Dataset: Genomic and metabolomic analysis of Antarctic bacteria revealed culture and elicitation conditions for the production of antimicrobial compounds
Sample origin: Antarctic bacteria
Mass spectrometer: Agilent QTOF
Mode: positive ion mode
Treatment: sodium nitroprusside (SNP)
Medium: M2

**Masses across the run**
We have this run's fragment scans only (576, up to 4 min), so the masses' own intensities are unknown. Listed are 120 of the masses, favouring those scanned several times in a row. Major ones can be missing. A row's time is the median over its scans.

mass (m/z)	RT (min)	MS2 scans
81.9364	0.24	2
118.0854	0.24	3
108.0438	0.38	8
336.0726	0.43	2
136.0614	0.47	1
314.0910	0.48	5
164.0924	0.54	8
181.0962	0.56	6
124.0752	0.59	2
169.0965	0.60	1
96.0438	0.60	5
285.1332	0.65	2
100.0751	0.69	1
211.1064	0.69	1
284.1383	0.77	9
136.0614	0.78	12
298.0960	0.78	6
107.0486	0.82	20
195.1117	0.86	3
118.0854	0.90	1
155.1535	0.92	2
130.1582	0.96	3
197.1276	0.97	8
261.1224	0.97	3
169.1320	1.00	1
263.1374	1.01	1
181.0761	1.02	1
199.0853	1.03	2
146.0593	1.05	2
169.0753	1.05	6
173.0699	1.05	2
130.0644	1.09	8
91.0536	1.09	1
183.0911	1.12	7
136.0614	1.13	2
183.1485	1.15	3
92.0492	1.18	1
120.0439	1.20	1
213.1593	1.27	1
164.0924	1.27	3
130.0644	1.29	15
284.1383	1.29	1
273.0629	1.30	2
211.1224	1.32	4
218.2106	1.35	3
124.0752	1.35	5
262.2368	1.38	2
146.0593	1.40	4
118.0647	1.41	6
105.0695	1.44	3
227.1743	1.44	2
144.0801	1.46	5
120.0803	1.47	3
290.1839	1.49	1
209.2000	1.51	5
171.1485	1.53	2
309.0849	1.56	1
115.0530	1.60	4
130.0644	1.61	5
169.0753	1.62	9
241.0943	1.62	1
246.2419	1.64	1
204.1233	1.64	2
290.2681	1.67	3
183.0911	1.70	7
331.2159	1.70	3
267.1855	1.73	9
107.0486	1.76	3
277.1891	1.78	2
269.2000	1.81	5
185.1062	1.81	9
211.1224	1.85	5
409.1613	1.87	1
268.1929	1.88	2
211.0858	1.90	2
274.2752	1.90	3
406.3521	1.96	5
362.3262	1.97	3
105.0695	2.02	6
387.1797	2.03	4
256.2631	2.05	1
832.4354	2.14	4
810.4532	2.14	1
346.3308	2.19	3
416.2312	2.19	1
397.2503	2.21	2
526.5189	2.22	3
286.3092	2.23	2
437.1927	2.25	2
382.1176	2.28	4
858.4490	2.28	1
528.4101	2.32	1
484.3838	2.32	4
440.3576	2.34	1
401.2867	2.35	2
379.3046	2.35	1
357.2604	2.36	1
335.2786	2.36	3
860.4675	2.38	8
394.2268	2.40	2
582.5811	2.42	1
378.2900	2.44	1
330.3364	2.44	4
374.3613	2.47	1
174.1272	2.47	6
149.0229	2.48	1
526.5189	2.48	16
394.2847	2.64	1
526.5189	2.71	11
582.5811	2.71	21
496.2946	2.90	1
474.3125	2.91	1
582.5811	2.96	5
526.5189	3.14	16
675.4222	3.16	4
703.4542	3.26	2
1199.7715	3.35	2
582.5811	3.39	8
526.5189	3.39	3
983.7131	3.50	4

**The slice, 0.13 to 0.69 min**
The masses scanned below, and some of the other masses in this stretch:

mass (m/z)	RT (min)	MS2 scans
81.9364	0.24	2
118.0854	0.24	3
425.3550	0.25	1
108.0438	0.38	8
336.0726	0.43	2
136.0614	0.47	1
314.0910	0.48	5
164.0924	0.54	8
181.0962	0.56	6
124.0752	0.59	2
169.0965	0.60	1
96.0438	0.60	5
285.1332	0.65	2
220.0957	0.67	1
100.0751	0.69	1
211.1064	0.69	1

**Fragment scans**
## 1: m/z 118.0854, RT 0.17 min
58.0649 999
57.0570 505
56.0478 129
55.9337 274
Composition C5H12NO2+; not identified further. Confidence 1.00.
Annotated peaks:
  58.0649: C3H8N+ loss of C2H4O2
  56.0478: C3H6N+ loss of C2H6O2

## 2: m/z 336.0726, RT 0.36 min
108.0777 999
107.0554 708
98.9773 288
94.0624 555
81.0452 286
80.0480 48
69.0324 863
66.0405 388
C11H15N5NaO4S+; most likely C11H15N5O4S as [M+Na]+. No structure assigned. Another ion of the same compound would help confirm this. Confidence 0.92.
Annotated peaks:
  81.0452: C4H5N2+

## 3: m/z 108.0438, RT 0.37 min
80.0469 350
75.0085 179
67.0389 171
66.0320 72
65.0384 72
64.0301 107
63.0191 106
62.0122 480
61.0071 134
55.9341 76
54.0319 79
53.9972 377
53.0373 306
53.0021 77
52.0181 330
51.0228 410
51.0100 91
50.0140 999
C6H6NO+; most likely C6H5NO as [M+H]+. No structure assigned. Confidence 0.97.
Ranked candidates for C6H5NO [M+H]+:
  5-methylidenepyridin-2-one, C=C1C=CC(=O)N=C1: 8%
  3-methylidenepyridin-2-one, C=C1C=CC=NC1=O: 4%
  1,4-benzoquinone imine, N=C1C=CC(=O)C=C1: 3%
  none of these: 85%
Annotated peaks:
  66.0320: C4H4N+ loss of C2H2O
  65.0384: C5H5+ loss of HNCO
  53.9972: C2NO+ loss of C4H6
  53.0373: C4H5+ loss of C2HNO
  53.0021: C3HO+ loss of C3H5N
  51.0228: C4H3+ loss of C2H3NO

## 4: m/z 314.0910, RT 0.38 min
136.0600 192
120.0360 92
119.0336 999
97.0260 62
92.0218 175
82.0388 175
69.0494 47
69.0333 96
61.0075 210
Appears at about the same time as scan 2, and together they fit one molecule, C11H15N5O4S, as [M+Na]+ there and [M+H]+ here. That would make the ion C11H16N5O4S+.
Ranked candidates for C11H15N5O4S [M+H]+:
  5'-Deoxy-5'-(methylsulfinyl)adenosine, C[S+]([O-])CC1OC(n2cnc3c(N)ncnc32)C(O)C1O: 21%
  none of these: 79%
Annotated peaks:
  82.0388: C3H4N3+
  69.0333: C4H5O+

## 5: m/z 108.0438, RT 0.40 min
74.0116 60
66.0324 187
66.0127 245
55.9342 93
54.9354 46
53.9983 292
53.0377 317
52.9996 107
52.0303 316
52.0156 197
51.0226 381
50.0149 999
Composition C6H6NO+; not identified further. Confidence 1.00.
Annotated peaks:
  66.0324: C4H4N+ loss of C2H2O
  53.9983: C2NO+ loss of C4H6
  53.0377: C4H5+ loss of C2HNO
  51.0226: C4H3+ loss of C2H3NO

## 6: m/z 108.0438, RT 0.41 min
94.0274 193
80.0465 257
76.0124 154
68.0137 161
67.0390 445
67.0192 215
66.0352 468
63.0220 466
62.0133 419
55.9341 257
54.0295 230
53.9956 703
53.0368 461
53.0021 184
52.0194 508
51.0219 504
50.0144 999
C6H6NO+; most likely C6H5NO as [M+H]+. No structure assigned. Confidence 0.96.
Ranked candidates for C6H5NO [M+H]+:
  5-methylidenepyridin-2-one, C=C1C=CC(=O)N=C1: 8%
  3-methylidenepyridin-2-one, C=C1C=CC=NC1=O: 4%
  1,4-benzoquinone imine, N=C1C=CC(=O)C=C1: 3%
  none of these: 85%
Annotated peaks:
  94.0274: C5H4NO+ loss of CH2
  68.0137: C3H2NO+ loss of C3H4
  67.0192: C4H3O+ loss of C2H3N
  66.0352: C4H4N+ loss of C2H2O
  63.0220: C5H3+ loss of CH3NO
  53.9956: C2NO+ loss of C4H6
  53.0368: C4H5+ loss of C2HNO
  53.0021: C3HO+ loss of C3H5N
  52.0194: C3H2N+ loss of C3H4O
  51.0219: C4H3+ loss of C2H3NO

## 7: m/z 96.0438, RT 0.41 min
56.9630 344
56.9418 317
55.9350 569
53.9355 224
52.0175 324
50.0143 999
Ion formula probably C5H6NO+. Much of the strong signal is not assigned to this ion.

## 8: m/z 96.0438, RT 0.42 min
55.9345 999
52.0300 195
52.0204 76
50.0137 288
Composition C5H6NO+; not identified further. This scan alone may not settle the call. Much of the strong signal is not assigned to this ion.

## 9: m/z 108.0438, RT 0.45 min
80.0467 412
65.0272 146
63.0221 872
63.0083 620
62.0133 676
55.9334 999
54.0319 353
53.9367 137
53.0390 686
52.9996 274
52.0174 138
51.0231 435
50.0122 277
Ion formula probably C6H6NO+.

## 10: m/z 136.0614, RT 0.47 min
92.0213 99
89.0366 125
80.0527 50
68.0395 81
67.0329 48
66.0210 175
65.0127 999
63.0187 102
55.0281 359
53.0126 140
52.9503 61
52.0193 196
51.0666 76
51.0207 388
Composition C5H6N5+; not identified further. This scan alone may not settle the call. Confidence 0.98.
Annotated peaks:
  65.0127: C3HN2+ loss of C2H5N3
  55.0281: C2H3N2+ loss of C3H3N3
  53.0126: C2HN2+ loss of C3H5N3
  52.0193: C3H2N+ loss of C2H4N4

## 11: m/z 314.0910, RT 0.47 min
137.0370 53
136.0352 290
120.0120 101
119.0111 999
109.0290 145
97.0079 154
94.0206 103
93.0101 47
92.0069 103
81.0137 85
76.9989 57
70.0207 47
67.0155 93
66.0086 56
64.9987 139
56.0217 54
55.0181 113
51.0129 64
Comes out with scan 2, and together they fit one molecule, C11H15N5O4S, as [M+Na]+ there and [M+H]+ here. That would make the ion C11H16N5O4S+.
Ranked candidates for C11H15N5O4S [M+H]+:
  5'-Deoxy-5'-(methylsulfinyl)adenosine, C[S+]([O-])CC1OC(n2cnc3c(N)ncnc32)C(O)C1O: 19%
  none of these: 81%
Annotated peaks:
  109.0290: C6H5O2+
  55.0181: C3H3O+

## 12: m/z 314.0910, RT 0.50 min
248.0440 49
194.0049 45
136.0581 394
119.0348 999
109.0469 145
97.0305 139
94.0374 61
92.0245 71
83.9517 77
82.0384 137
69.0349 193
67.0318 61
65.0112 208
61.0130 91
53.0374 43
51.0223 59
Elutes with scan 2, and the two masses fit one molecule, C11H15N5O4S, as [M+Na]+ there and [M+H]+ here. That would make the ion C11H16N5O4S+.
Ranked candidates for C11H15N5O4S [M+H]+:
  5'-Deoxy-5'-(methylsulfinyl)adenosine, C[S+]([O-])CC1OC(n2cnc3c(N)ncnc32)C(O)C1O: 21%
  none of these: 79%
Annotated peaks:
  248.0440: C6H10N5O4S+ loss of C5H6
  92.0245: C4H2N3+
  82.0384: C3H4N3+
  69.0349: C4H5O+
  53.0374: C4H5+
  51.0223: C4H3+

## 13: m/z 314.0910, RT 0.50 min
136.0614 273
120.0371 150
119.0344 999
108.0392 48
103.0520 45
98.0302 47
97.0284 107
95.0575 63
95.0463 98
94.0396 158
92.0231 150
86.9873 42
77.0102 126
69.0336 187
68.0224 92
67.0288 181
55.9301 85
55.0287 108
Appears at about the same time as scan 2, and together they fit one molecule, C11H15N5O4S, as [M+Na]+ there and [M+H]+ here. The ion is then C11H16N5O4S+.
Ranked candidates for C11H15N5O4S [M+H]+:
  5'-Deoxy-5'-(methylsulfinyl)adenosine, C[S+]([O-])CC1OC(n2cnc3c(N)ncnc32)C(O)C1O: 21%
  none of these: 79%
Annotated peaks:
  97.0284: C5H5O2+
  94.0396: C4H4N3+
  92.0231: C4H2N3+
  69.0336: C4H5O+
  67.0288: C3H3N2+
  55.0287: C2H3N2+

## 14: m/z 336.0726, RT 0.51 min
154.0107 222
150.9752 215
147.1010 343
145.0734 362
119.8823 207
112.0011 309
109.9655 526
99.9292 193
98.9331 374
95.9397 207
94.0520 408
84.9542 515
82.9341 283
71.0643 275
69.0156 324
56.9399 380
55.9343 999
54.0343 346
Composition C11H15N5NaO4S+; not identified further. Another ion of the same compound would help confirm this. Much of the strong signal is not assigned to this ion.

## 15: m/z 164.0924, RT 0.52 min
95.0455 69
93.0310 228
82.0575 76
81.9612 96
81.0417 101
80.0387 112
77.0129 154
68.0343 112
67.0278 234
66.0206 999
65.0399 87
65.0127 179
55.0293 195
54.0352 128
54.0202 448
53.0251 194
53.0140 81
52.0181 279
[M+H]+ of C7H9N5, probably 6-dimethylaminopurine, CN(C)c1ncnc2nc[nH]c12. Confidence 0.85.
Ranked candidates for C7H9N5 [M+H]+:
  6-dimethylaminopurine, CN(C)c1ncnc2nc[nH]c12: 85%
  none of these: 15%
Annotated peaks:
  77.0129: C4HN2+ loss of C3H9N3
  67.0278: C3H3N2+ loss of C4H7N3
  65.0127: C3HN2+ loss of C4H9N3
  55.0293: C2H3N2+
  54.0352: C3H4N+
  53.0140: C2HN2+
  52.0181: C3H2N+

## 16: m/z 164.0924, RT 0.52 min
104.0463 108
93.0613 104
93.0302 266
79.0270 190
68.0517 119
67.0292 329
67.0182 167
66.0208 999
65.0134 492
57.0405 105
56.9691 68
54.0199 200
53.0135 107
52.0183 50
[M+H]+ of C7H9N5; best candidate, uncertain: 6-dimethylaminopurine, CN(C)c1ncnc2nc[nH]c12. Confidence 0.69. Likely class: Imidazopyrimidines.
Ranked candidates for C7H9N5 [M+H]+:
  6-dimethylaminopurine, CN(C)c1ncnc2nc[nH]c12: 69%
  none of these: 31%
Annotated peaks:
  67.0292: C3H3N2+ loss of C4H7N3
  65.0134: C3HN2+ loss of C4H9N3
  53.0135: C2HN2+
  52.0183: C3H2N+

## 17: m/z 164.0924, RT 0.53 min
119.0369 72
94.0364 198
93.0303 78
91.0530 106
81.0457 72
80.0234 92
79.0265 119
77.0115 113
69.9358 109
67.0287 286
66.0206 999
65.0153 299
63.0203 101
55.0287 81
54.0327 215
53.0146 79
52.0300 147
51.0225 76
[M+H]+ of C7H9N5; best candidate, uncertain: 6-dimethylaminopurine, CN(C)c1ncnc2nc[nH]c12. Confidence 0.68.
Ranked candidates for C7H9N5 [M+H]+:
  6-dimethylaminopurine, CN(C)c1ncnc2nc[nH]c12: 68%
  none of these: 32%
Annotated peaks:
  81.0457: C4H5N2+ loss of C3H5N3
  80.0234: C3H2N3+ loss of C4H8N2
  77.0115: C4HN2+ loss of C3H9N3
  67.0287: C3H3N2+ loss of C4H7N3
  55.0287: C2H3N2+
  54.0327: C3H4N+
  53.0146: C2HN2+
  51.0225: C4H3+

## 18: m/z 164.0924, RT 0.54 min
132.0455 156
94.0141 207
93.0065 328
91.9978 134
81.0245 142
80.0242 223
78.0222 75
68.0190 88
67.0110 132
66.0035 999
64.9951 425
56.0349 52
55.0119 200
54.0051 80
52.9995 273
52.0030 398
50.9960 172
Composition C7H10N5+; not identified further. This scan alone may not settle the call. Much of the strong signal is not assigned to this ion.

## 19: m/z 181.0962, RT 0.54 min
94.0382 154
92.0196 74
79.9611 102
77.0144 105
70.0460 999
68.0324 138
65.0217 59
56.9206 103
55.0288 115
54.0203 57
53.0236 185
Ion formula probably C9H13N2O2+. This scan alone may not settle the call. Much of the strong signal is not assigned to this ion.

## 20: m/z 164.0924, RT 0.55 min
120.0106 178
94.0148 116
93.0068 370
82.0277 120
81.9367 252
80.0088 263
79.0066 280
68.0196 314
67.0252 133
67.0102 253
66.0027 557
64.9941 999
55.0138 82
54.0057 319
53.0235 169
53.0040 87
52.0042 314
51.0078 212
Composition C7H10N5+; not identified further. This scan alone may not settle the call. Much of the strong signal is not assigned to this ion.

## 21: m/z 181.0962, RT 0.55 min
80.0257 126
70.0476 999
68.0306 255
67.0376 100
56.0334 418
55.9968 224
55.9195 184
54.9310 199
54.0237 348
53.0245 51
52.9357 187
Ion formula probably C9H13N2O2+. This scan alone may not settle the call. Much of the strong signal is not assigned to this ion.

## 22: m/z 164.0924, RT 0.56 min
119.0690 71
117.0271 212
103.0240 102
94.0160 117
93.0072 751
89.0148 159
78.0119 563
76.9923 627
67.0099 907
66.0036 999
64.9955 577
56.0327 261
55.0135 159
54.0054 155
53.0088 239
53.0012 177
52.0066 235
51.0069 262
Composition C7H10N5+; not identified further. This scan alone may not settle the call. Much of the strong signal is not assigned to this ion.

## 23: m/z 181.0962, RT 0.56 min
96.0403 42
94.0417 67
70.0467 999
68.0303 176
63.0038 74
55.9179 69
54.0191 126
Ion formula probably C9H13N2O2+. This scan alone may not settle the call. Much of the strong signal is not assigned to this ion.

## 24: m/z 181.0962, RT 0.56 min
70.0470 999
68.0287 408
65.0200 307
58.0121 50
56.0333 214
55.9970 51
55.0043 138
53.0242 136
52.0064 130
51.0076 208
Ion formula probably C9H13N2O2+. This scan alone may not settle the call. Much of the strong signal is not assigned to this ion.

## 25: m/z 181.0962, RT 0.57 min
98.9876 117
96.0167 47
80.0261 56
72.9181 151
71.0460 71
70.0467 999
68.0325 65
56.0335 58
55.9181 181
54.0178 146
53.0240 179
Ion formula probably C9H13N2O2+. This scan alone may not settle the call. Much of the strong signal is not assigned to this ion.

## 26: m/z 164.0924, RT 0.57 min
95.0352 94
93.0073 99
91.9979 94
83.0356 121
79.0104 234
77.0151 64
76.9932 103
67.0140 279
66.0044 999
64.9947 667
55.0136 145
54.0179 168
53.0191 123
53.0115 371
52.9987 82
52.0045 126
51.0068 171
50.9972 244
Composition C7H10N5+; not identified further. This scan alone may not settle the call. Much of the strong signal is not assigned to this ion.

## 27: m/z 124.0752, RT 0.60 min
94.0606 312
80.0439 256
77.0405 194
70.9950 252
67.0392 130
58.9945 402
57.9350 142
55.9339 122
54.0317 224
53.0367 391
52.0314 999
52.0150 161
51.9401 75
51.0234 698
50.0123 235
Composition C7H10NO+; not identified further. Much of the strong signal is not assigned to this ion.

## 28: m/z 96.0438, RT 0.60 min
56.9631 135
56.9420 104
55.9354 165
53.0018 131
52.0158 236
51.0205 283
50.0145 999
Ion formula probably C5H6NO+. This scan alone may not settle the call. Confidence 0.90.
Annotated peaks:
  53.0018: C3HO+ loss of C2H5N

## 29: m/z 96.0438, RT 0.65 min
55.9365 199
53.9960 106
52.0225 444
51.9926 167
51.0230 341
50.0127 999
Ion formula probably C5H6NO+. This scan alone may not settle the call. Much of the strong signal is not assigned to this ion.

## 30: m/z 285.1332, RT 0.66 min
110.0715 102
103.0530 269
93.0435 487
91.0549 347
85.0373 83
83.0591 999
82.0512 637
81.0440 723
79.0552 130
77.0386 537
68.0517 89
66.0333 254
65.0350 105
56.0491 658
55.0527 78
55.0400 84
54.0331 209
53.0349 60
Fragments with one fitting formula: 79.0552 C6H7+, 77.0386 C6H5+, 56.0491 C3H6N+, 55.0527 C4H7+, 54.0331 C3H4N+. Tentative formulas, best first: C15H17N4O2+, score 0.50.

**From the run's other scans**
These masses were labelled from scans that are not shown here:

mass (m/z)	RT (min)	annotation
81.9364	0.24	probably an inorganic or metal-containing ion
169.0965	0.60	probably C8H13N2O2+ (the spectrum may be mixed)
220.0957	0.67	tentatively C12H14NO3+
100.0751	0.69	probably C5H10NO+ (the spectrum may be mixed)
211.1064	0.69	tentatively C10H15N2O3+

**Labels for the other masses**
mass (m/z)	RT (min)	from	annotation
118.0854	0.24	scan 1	C5H12NO2+
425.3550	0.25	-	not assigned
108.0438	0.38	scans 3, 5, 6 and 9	probably C6H5NO [M+H]+
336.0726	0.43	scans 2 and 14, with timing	probably [M+Na]+ of the molecule that gives 314.0910 (C11H15N5O4S)
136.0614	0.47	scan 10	probably C5H6N5+
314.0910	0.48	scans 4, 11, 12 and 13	probably C11H15N5O4S [M+H]+
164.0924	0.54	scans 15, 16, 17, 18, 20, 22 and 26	likely 6-dimethylaminopurine, C7H9N5 [M+H]+
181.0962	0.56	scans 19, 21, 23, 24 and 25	tentatively C9H13N2O2+ (the spectrum may be mixed)
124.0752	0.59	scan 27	probably C7H10NO+ (the spectrum may be mixed)
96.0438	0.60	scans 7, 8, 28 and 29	tentatively C5H6NO+ (the spectrum may be mixed)
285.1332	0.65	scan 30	not assigned

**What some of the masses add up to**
- At 0.48 min, 2 masses probably come from one molecule, C11H15N5O4S: 314.0910 [M+H]+ and 336.0726 [M+Na]+.